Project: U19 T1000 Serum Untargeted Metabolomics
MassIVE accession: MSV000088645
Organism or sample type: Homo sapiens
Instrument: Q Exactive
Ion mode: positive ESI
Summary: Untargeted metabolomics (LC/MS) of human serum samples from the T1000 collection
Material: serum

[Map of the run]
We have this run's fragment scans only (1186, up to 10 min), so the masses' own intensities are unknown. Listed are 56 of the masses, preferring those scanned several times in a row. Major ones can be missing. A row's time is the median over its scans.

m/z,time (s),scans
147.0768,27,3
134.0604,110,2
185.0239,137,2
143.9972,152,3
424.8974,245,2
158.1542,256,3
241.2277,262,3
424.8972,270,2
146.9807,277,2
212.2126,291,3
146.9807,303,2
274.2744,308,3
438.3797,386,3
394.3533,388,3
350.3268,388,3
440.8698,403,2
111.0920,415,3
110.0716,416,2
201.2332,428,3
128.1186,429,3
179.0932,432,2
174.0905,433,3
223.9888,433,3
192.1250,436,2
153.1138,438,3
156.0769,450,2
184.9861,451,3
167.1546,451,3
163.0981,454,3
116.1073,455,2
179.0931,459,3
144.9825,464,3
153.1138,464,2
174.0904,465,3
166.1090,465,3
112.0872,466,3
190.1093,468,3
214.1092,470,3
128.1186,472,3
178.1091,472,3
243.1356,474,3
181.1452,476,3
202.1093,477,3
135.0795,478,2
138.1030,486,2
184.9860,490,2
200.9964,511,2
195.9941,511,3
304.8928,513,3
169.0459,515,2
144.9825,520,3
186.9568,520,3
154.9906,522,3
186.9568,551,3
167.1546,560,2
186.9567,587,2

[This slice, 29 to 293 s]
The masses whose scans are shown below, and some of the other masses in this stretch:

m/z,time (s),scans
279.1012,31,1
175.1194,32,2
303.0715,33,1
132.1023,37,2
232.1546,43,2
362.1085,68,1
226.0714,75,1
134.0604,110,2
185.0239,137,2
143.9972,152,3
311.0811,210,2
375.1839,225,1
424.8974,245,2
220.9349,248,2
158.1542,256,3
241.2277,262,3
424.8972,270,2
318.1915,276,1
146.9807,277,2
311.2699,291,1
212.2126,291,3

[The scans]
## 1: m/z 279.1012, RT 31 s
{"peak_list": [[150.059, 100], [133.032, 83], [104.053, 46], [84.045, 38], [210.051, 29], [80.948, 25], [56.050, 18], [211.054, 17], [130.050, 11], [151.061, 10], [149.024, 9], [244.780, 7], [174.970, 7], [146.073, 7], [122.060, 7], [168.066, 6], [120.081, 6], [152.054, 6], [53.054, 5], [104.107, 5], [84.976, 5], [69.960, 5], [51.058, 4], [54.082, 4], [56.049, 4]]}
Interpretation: C10H18N2O5S, [M+H]+: gamma-Glutamylmethionine or an isomer (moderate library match). CSCCC(N=C(O)CCC(N)C(=O)O)C(=O)O.
Peak formulas, by exact mass:
56.049 = C3H6N+
56.050 = C3H6N+
84.045 = C4H6NO+
104.053 = C4H10NS+
122.060 = C7H8NO+
130.050 = C5H8NO3+
133.032 = C5H9O2S+
150.059 = C5H12NO2S+
168.066 = C8H10NO3+

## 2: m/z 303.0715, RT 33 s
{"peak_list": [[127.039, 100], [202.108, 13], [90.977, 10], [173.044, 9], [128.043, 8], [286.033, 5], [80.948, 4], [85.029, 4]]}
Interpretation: Likely formula C12H14O9 ([M+H]+, ion C12H15O9+). Estimated probability 0.94.
Peak formulas, by exact mass:
85.029 = C4H5O2+
127.039 = C6H7O3+
173.044 = C7H9O5+

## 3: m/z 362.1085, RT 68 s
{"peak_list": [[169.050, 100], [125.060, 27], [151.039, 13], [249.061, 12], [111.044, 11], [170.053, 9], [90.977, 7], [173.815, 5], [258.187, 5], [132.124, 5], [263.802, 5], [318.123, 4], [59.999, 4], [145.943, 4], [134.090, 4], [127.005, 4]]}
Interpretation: Likely formula C14H16O10 ([M+NH4]+, ion C14H20NO10+). Estimated probability 0.96.
Ranked candidates for C14H16O10 [M+NH4]+:
Vanillic acid 4-O-glucuronide, COc1cc(C(=O)O)ccc1OC1OC(C(=O)O)C(O)C(O)C1O 8%
Vanillic acid glucuronide, COc1cc(C(=O)OC2OC(C(=O)O)C(O)C(O)C2O)ccc1O 8%
Isovanillic acid glucuronide, COc1ccc(C(=O)OC2OC(C(=O)O)C(O)C(O)C2O)cc1O 3%
none of these 81%
Peak formulas, by exact mass:
111.044 = C6H7O2+
125.060 = C7H9O2+
151.039 = C8H7O3+
169.050 = C8H9O4+
249.061 = C9H13O8+

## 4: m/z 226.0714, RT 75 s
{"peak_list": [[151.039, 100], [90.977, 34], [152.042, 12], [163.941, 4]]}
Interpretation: Ion formula C10H12NO5+; adduct and structure open. Estimated probability 0.99.
Peak formulas, by exact mass:
151.039 = C8H7O3+ loss of C2H5NO2

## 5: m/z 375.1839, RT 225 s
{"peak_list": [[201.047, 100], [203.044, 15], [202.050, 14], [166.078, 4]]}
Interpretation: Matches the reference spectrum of Hydroxyzine. Formula C21H27ClN2O2, ion [M+H]+, structure OCCOCCN1CCN(C(c2ccccc2)c2ccc(Cl)cc2)CC1.
Peak formulas, by exact mass:
201.047 = C13H10Cl+ from *C(c1ccccc1)c1ccc(Cl)cc1

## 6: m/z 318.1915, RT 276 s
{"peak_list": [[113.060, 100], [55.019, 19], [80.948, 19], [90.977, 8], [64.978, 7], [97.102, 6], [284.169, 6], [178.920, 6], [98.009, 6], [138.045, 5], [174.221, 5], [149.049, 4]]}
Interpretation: Likely formula C15H24O6 ([M+NH4]+, ion C15H28NO6+). Estimated probability 0.94.
Ranked candidates for C15H24O6 [M+NH4]+:
2-[2-(2-prop-2-enoyloxypropoxy)propoxy]propyl prop-2-enoate, C=CC(=O)OCC(C)OCC(C)OCC(C)OC(=O)C=C 40%
C=CC(=O)OCC(C)OCC(C)OC(C)COC(=O)C=C 13%
C=CC(=O)OC(C)COCC(C)OCC(C)OC(=O)C=C 8%
C=CC(=O)OCC(C)OC(C)COCC(C)OC(=O)C=C 3%
3-[3-(3-prop-2-enoyloxypropoxy)propoxy]propyl prop-2-enoate, C=CC(=O)OCCCOCCCOCCCOC(=O)C=C 3%
none of these 33%
Peak formulas, by exact mass:
55.019 = C3H3O+
97.102 = C7H13+
113.060 = C6H9O2+

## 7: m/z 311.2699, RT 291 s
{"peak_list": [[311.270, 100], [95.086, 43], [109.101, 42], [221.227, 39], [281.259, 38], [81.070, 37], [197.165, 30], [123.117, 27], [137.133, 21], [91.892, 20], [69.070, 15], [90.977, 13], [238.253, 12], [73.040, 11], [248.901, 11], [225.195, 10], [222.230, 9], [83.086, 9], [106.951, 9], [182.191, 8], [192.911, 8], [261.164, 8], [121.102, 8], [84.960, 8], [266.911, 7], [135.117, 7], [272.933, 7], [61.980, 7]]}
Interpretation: Ion formula C18H35N2O2+; adduct and structure open. Estimated probability 0.96.
Peak formulas, by exact mass:
69.070 = C5H9+
73.040 = C2H5N2O+
81.070 = C6H9+
83.086 = C6H11+
95.086 = C7H11+
109.101 = C8H13+
121.102 = C9H13+
123.117 = C9H15+
135.117 = C10H15+
137.133 = C10H17+
182.191 = C12H24N+
197.165 = C11H21N2O+
221.227 = C16H29+ loss of C2H6N2O2
238.253 = C16H32N+ loss of C2H3NO2
281.259 = C17H33N2O+ loss of CH2O
311.270 = C18H35N2O2+ (precursor)

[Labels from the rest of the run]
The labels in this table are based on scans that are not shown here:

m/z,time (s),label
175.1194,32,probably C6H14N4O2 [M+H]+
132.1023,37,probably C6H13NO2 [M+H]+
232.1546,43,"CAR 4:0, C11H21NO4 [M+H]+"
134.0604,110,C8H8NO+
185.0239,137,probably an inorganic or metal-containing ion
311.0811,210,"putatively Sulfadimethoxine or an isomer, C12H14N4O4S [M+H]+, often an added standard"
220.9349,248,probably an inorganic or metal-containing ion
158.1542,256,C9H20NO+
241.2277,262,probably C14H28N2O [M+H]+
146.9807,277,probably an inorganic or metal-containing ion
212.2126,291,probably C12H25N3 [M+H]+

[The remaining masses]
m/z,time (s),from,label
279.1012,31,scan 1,"tentatively gamma-Glutamylmethionine or an isomer, C10H18N2O5S [M+H]+"
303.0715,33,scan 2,probably C12H14O9 [M+H]+
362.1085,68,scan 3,probably C14H16O10 [M+NH4]+
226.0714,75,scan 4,C10H12NO5+
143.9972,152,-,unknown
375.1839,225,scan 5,"putatively Hydroxyzine, C21H27ClN2O2 [M+H]+"
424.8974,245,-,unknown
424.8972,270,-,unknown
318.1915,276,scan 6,probably C15H24O6 [M+NH4]+
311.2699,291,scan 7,C18H35N2O2+